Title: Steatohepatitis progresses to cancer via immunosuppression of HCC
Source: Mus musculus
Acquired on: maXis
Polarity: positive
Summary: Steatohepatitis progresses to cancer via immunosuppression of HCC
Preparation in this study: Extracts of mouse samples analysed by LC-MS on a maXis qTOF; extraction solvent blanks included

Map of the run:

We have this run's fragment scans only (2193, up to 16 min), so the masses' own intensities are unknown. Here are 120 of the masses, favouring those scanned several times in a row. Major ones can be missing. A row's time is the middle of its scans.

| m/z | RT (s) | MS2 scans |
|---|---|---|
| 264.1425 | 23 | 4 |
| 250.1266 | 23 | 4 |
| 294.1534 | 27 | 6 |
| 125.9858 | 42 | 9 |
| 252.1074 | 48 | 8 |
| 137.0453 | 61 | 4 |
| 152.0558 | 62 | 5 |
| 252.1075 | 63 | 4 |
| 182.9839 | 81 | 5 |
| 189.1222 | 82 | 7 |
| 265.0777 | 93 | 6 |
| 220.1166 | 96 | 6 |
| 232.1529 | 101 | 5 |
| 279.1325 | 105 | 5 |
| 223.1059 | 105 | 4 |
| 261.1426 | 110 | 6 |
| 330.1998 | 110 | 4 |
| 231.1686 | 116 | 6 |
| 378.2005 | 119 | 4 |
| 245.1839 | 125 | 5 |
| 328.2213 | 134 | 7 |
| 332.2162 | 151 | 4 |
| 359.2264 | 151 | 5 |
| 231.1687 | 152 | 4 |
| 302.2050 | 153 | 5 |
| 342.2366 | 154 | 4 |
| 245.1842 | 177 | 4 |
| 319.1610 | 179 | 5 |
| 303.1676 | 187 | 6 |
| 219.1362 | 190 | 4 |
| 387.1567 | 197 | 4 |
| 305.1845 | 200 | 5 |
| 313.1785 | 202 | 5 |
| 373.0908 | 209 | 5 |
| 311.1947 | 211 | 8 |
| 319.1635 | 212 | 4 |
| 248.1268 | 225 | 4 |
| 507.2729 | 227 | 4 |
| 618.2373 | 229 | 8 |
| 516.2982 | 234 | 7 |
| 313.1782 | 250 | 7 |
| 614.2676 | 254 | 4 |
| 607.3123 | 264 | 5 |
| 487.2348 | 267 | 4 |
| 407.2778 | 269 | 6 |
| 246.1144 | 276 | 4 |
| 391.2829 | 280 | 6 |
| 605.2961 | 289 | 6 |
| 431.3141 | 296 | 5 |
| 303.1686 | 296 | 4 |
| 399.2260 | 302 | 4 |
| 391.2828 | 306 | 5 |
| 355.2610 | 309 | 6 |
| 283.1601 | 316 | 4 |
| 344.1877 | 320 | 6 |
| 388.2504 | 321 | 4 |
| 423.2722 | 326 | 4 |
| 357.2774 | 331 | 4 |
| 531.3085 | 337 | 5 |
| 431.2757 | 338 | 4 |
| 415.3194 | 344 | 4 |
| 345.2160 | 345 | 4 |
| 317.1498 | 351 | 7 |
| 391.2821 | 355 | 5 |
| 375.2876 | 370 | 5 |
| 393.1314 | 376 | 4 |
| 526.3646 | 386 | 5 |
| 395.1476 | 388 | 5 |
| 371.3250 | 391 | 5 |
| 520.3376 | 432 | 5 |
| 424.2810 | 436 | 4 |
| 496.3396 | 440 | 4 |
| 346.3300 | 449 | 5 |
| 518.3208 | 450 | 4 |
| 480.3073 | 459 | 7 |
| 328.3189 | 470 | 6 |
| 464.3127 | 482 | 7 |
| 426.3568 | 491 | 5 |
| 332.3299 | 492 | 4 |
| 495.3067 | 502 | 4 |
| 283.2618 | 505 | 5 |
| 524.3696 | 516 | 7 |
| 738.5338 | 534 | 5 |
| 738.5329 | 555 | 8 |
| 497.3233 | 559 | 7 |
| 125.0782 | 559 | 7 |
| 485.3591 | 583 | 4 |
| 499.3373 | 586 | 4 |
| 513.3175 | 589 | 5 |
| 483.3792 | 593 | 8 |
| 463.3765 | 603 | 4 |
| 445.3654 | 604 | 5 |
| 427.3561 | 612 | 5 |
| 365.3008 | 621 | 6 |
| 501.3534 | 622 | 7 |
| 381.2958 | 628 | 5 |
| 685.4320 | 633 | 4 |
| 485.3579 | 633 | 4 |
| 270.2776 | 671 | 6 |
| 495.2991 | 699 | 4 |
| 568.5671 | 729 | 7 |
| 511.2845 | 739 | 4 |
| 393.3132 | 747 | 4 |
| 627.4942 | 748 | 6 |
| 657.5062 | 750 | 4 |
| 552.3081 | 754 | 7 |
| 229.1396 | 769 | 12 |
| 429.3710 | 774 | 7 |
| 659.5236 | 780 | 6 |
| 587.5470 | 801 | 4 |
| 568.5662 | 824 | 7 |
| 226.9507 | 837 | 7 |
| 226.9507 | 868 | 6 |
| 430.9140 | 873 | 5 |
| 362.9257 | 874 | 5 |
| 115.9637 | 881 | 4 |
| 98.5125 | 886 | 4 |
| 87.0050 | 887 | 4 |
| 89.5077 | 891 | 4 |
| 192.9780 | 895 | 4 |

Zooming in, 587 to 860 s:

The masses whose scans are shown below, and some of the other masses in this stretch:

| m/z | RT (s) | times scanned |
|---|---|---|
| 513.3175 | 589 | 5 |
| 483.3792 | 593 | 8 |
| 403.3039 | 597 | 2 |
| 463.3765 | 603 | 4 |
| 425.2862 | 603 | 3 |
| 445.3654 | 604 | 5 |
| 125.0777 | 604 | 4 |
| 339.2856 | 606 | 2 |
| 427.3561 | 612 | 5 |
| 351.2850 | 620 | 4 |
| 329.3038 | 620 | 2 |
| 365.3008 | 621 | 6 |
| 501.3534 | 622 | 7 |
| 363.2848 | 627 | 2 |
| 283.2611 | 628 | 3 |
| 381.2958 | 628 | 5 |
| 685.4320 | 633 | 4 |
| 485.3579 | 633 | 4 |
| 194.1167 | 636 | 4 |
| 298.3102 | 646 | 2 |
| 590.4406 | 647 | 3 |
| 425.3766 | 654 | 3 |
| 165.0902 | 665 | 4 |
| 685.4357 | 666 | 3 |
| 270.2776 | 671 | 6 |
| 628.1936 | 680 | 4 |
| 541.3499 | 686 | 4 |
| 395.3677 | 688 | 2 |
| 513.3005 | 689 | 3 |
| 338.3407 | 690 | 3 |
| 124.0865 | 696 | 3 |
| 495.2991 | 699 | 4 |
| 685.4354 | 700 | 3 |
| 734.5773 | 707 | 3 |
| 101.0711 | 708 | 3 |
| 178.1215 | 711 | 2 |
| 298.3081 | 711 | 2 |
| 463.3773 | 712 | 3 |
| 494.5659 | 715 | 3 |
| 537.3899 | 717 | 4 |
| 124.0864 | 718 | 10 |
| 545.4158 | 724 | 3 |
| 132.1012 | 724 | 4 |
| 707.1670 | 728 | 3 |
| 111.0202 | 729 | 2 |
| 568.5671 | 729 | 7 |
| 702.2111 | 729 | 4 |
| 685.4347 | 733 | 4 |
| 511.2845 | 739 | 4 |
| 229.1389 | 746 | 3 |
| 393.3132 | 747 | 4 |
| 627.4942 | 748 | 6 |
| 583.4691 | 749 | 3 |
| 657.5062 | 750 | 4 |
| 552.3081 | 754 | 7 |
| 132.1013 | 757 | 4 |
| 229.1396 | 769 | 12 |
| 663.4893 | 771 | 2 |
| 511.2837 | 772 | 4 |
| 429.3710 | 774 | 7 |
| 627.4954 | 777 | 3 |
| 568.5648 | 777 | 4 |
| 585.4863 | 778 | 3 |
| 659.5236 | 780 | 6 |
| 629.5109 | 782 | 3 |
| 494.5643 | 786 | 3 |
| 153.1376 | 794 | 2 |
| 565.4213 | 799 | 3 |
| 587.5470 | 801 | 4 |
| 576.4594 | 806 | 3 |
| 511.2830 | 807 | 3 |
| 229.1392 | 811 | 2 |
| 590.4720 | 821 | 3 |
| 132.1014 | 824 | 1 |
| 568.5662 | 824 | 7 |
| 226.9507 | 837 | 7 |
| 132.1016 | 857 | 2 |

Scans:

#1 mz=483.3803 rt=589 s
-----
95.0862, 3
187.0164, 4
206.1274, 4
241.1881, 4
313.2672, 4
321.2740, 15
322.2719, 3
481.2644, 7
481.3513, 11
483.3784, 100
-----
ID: Best ion formula, uncertain: C30H52NaO3+. This scan alone may not settle the call.

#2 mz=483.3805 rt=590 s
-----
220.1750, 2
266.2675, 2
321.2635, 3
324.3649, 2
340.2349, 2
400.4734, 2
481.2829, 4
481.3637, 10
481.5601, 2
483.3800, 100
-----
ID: Best ion formula, uncertain: C30H52NaO3+. This scan alone may not settle the call.

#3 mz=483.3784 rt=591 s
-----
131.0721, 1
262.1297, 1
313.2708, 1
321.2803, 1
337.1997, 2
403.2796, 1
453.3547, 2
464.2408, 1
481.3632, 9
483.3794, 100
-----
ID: Best ion formula, uncertain: C30H52NaO3+. This scan alone may not settle the call.

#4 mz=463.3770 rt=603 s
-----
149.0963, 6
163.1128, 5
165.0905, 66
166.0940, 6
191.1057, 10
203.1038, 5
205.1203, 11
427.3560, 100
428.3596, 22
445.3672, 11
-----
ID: Ion formula C29H51O4+; adduct and structure open. Confidence 1.00. Likely class: Prenol lipids.
Fragment ions: 149.0963 C10H13O+; 165.0905 C10H13O2+; 191.1057 C12H15O2+; 205.1203 C13H17O2+; 427.3560 C29H47O2+ (2 H2O lost); 445.3672 C29H49O3+ (H2O lost)

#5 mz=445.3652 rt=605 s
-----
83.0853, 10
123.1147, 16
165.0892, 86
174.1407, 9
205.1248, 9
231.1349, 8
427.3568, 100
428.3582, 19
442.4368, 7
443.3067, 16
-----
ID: Ion formula C29H49O3+; adduct and structure open. Confidence 0.93.
Fragment ions: 83.0853 C6H11+; 165.0892 C10H13O2+; 231.1349 C15H19O2+; 427.3568 C29H47O2+ (H2O lost)

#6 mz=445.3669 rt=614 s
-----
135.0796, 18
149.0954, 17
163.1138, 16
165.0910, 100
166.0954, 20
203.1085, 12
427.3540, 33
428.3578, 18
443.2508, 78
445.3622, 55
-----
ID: Ion formula C29H49O3+; adduct and structure open. Confidence 0.91.
Fragment ions: 135.0796 C9H11O+; 149.0954 C10H13O+; 165.0910 C10H13O2+; 427.3540 C29H47O2+ (H2O lost); 445.3622 C29H49O3+ precursor

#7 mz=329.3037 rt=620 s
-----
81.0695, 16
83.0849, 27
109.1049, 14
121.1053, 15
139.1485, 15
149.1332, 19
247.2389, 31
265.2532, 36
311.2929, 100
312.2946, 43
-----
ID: Ion formula C20H41O3+; adduct and structure open. Confidence 0.99. Likely class: Fatty Acyls.
Fragment ions: 81.0695 C6H9+; 83.0849 C6H11+; 139.1485 C10H19+; 149.1332 C11H17+; 247.2389 C18H31+; 265.2532 C18H33O+; 311.2929 C20H39O2+ (H2O lost)
Candidates for C20H40O3 [M+H]+, with the chance of each: Glycol stearate, CCCCCCCCCCCCCCCCCC(=O)OCCO (0.10); 15-hydroxyicosanoic acid, CCCCCC(O)CCCCCCCCCCCCCC(=O)O (0.05); 12-hydroxyicosanoic acid, CCCCCCCCC(O)CCCCCCCCCCC(=O)O (0.04); something else (0.81)

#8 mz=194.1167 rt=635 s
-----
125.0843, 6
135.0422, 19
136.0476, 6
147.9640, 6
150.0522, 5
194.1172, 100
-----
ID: C11H16NO2+; most likely C11H15NO2 as [M+H]+. No structure assigned. Confidence 0.90.
Fragment ions: 135.0422 C8H7O2+ (C3H9N lost); 194.1172 C11H16NO2+ precursor
Candidates for C11H15NO2 [M+H]+, with the chance of each: 1,3-Benzodioxolylbutanamine, CCC(N)Cc1ccc2c(c1)OCO2 (0.06); CC(N)CCc1ccc2cc1OCO2 (0.03); 3-[(propan-2-ylamino)methyl]benzoic acid, CC(C)NCc1cccc(C(=O)O)c1 (0.03); something else (0.88)

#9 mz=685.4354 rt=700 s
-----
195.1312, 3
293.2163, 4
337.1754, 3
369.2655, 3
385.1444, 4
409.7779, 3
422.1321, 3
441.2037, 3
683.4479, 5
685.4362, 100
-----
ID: Ion formula C42H63NaO4P+; adduct and structure open. Another ion of the same compound would help confirm this.

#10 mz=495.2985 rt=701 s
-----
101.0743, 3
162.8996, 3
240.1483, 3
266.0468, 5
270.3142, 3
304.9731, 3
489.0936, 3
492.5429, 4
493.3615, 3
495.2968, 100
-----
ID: Ion formula C29H45NaO3P+; adduct and structure open. Another ion of the same compound would help confirm this.

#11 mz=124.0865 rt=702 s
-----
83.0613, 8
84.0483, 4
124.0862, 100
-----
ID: Ion formula C6H10N3+; adduct and structure open. Confidence 0.98. Likely class: Diazines. This scan alone may not settle the call.
Fragment ions: 83.0613 C4H7N2+ (C2H3N lost); 124.0862 C6H10N3+ precursor

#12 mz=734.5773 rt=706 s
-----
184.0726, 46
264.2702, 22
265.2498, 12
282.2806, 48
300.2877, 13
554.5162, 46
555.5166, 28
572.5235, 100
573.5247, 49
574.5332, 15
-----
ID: Losses from the precursor: C6H10O5 to 572.5235, C6H12O6 to 554.5162.

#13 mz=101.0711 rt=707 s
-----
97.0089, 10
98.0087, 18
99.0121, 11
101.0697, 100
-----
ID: Best ion formula, uncertain: C4H9N2O+.

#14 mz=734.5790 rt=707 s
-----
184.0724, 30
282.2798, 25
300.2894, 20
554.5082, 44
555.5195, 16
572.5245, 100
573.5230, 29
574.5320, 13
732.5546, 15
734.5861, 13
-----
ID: C40H80NO10+; most likely C40H79NO10 as [M+H]+. No structure assigned. Confidence 0.95. Likely class: Sphingolipids.
Fragment ions: 282.2798 C18H36NO+; 300.2894 C18H38NO2+; 554.5082 C34H68NO4+; 572.5245 C34H70NO5+; 573.5230 C38H69O3+

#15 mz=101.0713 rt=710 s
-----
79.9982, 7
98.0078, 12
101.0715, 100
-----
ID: Best ion formula, uncertain: C4H9N2O+. This scan alone may not settle the call.

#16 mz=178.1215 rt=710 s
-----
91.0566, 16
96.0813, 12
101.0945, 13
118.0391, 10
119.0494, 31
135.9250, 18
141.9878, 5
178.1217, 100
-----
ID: Ion formula C11H16NO+; adduct and structure open. Confidence 0.99.
Fragment ions: 96.0813 C6H10N+ (C5H6O lost); 101.0945 C6H13O+ (C5H3N lost); 119.0494 C8H7O+ (C3H9N lost); 178.1217 C11H16NO+ precursor
Candidates for C11H16NO [M]+, with the chance of each: trimethyl(phenacyl)azanium, C[N+](C)(C)CC(=O)c1ccccc1 (0.19); [(E)-2-(4-hydroxyphenyl)ethenyl]-trimethylazanium, C[N+](C)(C)C=Cc1ccc(O)cc1 (0.08); trimethyl-(4-methylbenzoyl)azanium, Cc1ccc(C(=O)[N+](C)(C)C)cc1 (0.06); (2-formylphenyl)methyl-trimethylazanium, C[N+](C)(C)Cc1ccccc1C=O (0.05); something else (0.62)

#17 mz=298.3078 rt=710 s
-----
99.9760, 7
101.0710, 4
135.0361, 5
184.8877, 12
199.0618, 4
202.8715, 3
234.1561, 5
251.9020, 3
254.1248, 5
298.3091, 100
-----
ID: Best ion formula, uncertain: C19H40NO+. This scan alone may not settle the call.

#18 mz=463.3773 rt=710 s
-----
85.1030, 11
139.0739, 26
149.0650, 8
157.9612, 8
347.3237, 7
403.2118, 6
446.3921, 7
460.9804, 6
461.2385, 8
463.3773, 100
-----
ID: Best ion formula, uncertain: C29H51O4+. This scan alone may not settle the call.

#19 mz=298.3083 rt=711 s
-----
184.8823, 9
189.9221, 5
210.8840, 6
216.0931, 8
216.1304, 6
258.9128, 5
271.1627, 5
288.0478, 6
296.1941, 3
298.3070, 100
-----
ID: Best ion formula, uncertain: C19H40NO+.

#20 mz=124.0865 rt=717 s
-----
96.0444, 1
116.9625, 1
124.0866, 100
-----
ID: Best ion formula, uncertain: C6H10N3+. This scan alone may not settle the call.

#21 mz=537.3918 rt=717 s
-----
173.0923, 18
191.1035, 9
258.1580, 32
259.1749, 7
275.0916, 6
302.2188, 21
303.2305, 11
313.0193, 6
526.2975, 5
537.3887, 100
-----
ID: Best ion formula, uncertain: C33H54NaO4+. Another ion of the same compound would help confirm this. Confidence 0.79.
Fragment ions: 173.0923 C10H14NaO+; 191.1035 C10H16NaO2+; 537.3887 C33H54NaO4+ precursor

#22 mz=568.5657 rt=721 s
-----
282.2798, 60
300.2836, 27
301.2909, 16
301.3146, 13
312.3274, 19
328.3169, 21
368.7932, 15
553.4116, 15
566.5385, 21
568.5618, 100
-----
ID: Best ion formula, uncertain: C36H74NO3+. This scan alone may not settle the call.

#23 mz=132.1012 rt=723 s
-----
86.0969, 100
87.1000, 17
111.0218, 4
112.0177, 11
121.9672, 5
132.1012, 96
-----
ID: C6H14NO2+; most likely C6H13NO2 as [M+H]+. No structure assigned. Confidence 0.92. Likely class: Carboxylic acids and derivatives. This scan alone may not settle the call.
Fragment ions: 86.0969 C5H12N+ (CH2O2 lost); 132.1012 C6H14NO2+ precursor
Candidates for C6H13NO2 [M+H]+, with the chance of each: Leucine, CC(C)CC(N)C(=O)O (0.45); Isoleucine, CCC(C)C(N)C(=O)O (0.09); something else (0.46)

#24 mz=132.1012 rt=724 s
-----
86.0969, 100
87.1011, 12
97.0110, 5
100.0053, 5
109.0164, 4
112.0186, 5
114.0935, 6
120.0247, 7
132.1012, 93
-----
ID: [M+H]+ of C6H13NO2; a weak lead is Leucine, CC(C)CC(N)C(=O)O or something close to it. Confidence 0.56. Likely class: Carboxylic acids and derivatives. This scan alone may not settle the call.
Fragment ions: 86.0969 C5H12N+ (CH2O2 lost); 132.1012 C6H14NO2+ precursor

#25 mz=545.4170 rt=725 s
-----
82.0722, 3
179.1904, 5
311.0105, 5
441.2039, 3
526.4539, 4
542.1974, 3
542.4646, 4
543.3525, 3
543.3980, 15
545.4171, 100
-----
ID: No confident match or formula.

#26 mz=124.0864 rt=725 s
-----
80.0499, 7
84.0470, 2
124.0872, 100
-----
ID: C6H10N3+; most likely C6H9N3 as [M+H]+. No structure assigned. This scan alone may not settle the call. Confidence 0.88.
Fragment ions: 80.0499 C5H6N+ (CH4N2 lost); 124.0872 C6H10N3+ precursor
Candidates for C6H9N3 [M+H]+, with the chance of each: 2,5-dimethylpyrimidin-4-amine, Cc1ncc(C)c(N)n1 (0.47); something else (0.53)

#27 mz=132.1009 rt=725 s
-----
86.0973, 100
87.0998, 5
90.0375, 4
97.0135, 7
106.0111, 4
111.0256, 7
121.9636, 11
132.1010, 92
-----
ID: [M+H]+ of C6H13NO2; a weak lead is Leucine, CC(C)CC(N)C(=O)O or something close to it. Confidence 0.59. Likely class: Carboxylic acids and derivatives. This scan alone may not settle the call.
Fragment ions: 86.0973 C5H12N+ (CH2O2 lost); 132.1010 C6H14NO2+ precursor

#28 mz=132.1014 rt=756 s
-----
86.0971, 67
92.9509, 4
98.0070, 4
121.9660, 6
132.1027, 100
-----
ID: C6H14NO2+; most likely C6H13NO2 as [M+H]+. No structure assigned. Confidence 0.98. Likely class: Carboxylic acids and derivatives.
Fragment ions: 86.0971 C5H12N+ (CH2O2 lost); 132.1027 C6H14NO2+ precursor

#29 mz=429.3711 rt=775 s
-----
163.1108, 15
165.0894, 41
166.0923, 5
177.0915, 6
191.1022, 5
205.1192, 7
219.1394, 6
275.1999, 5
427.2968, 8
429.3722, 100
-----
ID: Ion formula C29H49O2+; adduct and structure open. Confidence 0.98.
Fragment ions: 163.1108 C11H15O+; 165.0894 C10H13O2+; 177.0915 C11H13O2+; 275.1999 C18H27O2+; 429.3722 C29H49O2+ precursor

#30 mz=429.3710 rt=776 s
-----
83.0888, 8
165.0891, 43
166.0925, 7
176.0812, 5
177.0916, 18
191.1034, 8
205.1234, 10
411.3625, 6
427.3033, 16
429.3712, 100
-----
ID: Ion formula C29H49O2+; adduct and structure open. Confidence 0.96.
Fragment ions: 165.0891 C10H13O2+; 177.0916 C11H13O2+; 411.3625 C29H47O+ (H2O lost); 429.3712 C29H49O2+ precursor

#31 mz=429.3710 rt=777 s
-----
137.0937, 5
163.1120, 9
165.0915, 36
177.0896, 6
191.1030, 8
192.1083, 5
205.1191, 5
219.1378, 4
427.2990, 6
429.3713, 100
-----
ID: Ion formula C29H49O2+; adduct and structure open. Confidence 0.94.
Fragment ions: 163.1120 C11H15O+; 165.0915 C10H13O2+; 177.0896 C11H13O2+; 219.1378 C14H19O2+; 429.3713 C29H49O2+ precursor

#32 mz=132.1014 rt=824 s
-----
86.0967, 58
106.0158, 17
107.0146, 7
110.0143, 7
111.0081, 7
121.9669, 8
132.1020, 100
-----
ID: C6H14NO2+; most likely C6H13NO2 as [M+H]+. No structure assigned. Confidence 0.99. Likely class: Carboxylic acids and derivatives.
Fragment ions: 86.0967 C5H12N+ (CH2O2 lost); 132.1020 C6H14NO2+ precursor
Candidates for C6H13NO2 [M+H]+, with the chance of each: Isoleucine, CCC(C)C(N)C(=O)O (0.18); Leucine, CC(C)CC(N)C(=O)O (0.05); something else (0.77)

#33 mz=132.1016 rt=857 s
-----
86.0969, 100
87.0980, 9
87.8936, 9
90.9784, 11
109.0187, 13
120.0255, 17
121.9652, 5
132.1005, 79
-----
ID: C6H14NO2+; most likely C6H13NO2 as [M+H]+. No structure assigned. Confidence 0.92. Likely class: Carboxylic acids and derivatives.
Fragment ions: 86.0969 C5H12N+ (CH2O2 lost); 132.1005 C6H14NO2+ precursor
Candidates for C6H13NO2 [M+H]+, with the chance of each: Leucine, CC(C)CC(N)C(=O)O (0.49); Isoleucine, CCC(C)C(N)C(=O)O (0.07); something else (0.44)

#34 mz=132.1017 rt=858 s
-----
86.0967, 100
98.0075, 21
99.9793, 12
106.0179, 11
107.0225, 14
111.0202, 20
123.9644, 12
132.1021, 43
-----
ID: C6H14NO2+; most likely C6H13NO2 as [M+H]+. No structure assigned. Confidence 0.99. Likely class: Carboxylic acids and derivatives.
Fragment ions: 86.0967 C5H12N+ (CH2O2 lost); 132.1021 C6H14NO2+ precursor
Candidates for C6H13NO2 [M+H]+, with the chance of each: Isoleucine, CCC(C)C(N)C(=O)O (0.18); Leucine, CC(C)CC(N)C(=O)O (0.04); something else (0.78)

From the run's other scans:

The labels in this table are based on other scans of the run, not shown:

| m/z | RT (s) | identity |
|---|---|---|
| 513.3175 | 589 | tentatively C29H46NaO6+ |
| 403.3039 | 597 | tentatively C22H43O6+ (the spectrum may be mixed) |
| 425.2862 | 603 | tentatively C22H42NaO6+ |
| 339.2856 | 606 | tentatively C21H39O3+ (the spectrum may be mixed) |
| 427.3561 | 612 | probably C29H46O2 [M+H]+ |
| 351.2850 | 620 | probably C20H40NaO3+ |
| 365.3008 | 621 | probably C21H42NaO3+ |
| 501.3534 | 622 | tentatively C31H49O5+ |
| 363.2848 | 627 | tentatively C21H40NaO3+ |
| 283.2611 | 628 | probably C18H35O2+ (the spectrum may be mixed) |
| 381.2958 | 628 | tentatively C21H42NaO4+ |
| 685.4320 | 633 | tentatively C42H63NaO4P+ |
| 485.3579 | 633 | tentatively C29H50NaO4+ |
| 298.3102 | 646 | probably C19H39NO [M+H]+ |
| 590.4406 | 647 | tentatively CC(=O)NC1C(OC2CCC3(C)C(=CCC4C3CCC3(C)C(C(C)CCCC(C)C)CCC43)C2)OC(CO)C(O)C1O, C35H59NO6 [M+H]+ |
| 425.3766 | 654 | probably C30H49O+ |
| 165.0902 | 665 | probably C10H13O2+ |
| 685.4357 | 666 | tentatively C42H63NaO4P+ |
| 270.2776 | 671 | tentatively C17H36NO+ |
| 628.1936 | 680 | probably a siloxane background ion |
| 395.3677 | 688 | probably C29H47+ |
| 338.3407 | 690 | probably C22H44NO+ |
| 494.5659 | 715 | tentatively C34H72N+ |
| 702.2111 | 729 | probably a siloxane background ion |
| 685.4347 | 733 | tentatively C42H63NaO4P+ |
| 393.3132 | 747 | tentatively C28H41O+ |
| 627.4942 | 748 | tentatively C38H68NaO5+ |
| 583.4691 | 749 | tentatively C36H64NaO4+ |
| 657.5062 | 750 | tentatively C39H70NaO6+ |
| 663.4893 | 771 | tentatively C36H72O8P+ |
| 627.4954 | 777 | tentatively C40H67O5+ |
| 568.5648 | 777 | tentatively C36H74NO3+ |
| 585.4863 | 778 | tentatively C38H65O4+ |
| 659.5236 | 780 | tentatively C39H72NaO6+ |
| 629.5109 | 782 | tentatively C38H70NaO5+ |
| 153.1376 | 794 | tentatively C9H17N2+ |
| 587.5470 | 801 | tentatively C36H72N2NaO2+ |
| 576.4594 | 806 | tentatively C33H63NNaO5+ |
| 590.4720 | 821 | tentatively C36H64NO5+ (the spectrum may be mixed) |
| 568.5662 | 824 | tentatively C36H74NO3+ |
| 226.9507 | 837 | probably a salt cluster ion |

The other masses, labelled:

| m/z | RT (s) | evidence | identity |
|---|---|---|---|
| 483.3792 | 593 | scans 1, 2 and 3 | tentatively C30H52NaO3+ |
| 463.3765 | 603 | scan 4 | C29H51O4+ |
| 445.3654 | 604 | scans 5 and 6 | C29H49O3+ |
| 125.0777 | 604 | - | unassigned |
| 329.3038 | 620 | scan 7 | C20H41O3+ |
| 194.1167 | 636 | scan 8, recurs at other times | probably C11H15NO2 [M+H]+ (perhaps background, or a peak's tail) |
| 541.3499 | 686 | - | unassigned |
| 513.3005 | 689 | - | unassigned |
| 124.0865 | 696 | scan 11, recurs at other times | probably C6H10N3+ (perhaps background, or a peak's tail) |
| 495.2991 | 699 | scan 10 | probably C29H45NaO3P+ |
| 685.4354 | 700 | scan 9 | probably C42H63NaO4P+ |
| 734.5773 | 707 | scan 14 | probably C40H79NO10 [M+H]+ |
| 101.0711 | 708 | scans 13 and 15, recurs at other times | tentatively C4H9N2O+ (perhaps background, or a peak's tail) |
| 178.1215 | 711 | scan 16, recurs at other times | C11H16NO+ (perhaps background, or a peak's tail) |
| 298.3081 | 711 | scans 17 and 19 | tentatively C19H40NO+ |
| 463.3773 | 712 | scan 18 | tentatively C29H51O4+ |
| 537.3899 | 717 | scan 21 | tentatively C33H54NaO4+ |
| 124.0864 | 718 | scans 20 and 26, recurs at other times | probably C6H9N3 [M+H]+ (perhaps background, or a peak's tail) |
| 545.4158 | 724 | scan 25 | unassigned |
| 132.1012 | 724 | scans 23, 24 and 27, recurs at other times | tentatively Leucine or an isomer, C6H13NO2 [M+H]+ (perhaps background, or a peak's tail) |
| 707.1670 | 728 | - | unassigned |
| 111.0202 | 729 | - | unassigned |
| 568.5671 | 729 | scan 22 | tentatively C36H74NO3+ |
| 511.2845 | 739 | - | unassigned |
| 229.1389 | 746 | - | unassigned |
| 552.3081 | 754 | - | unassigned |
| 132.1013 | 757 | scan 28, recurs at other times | probably C6H13NO2 [M+H]+ (perhaps background, or a peak's tail) |
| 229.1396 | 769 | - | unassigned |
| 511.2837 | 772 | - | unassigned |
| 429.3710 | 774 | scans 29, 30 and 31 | C29H49O2+ |
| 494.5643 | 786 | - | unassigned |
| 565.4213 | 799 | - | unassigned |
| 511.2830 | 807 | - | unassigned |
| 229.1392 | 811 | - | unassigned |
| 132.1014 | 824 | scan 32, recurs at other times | probably C6H13NO2 [M+H]+ (perhaps background, or a peak's tail) |
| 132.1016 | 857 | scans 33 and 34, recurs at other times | probably C6H13NO2 [M+H]+ (perhaps background, or a peak's tail) |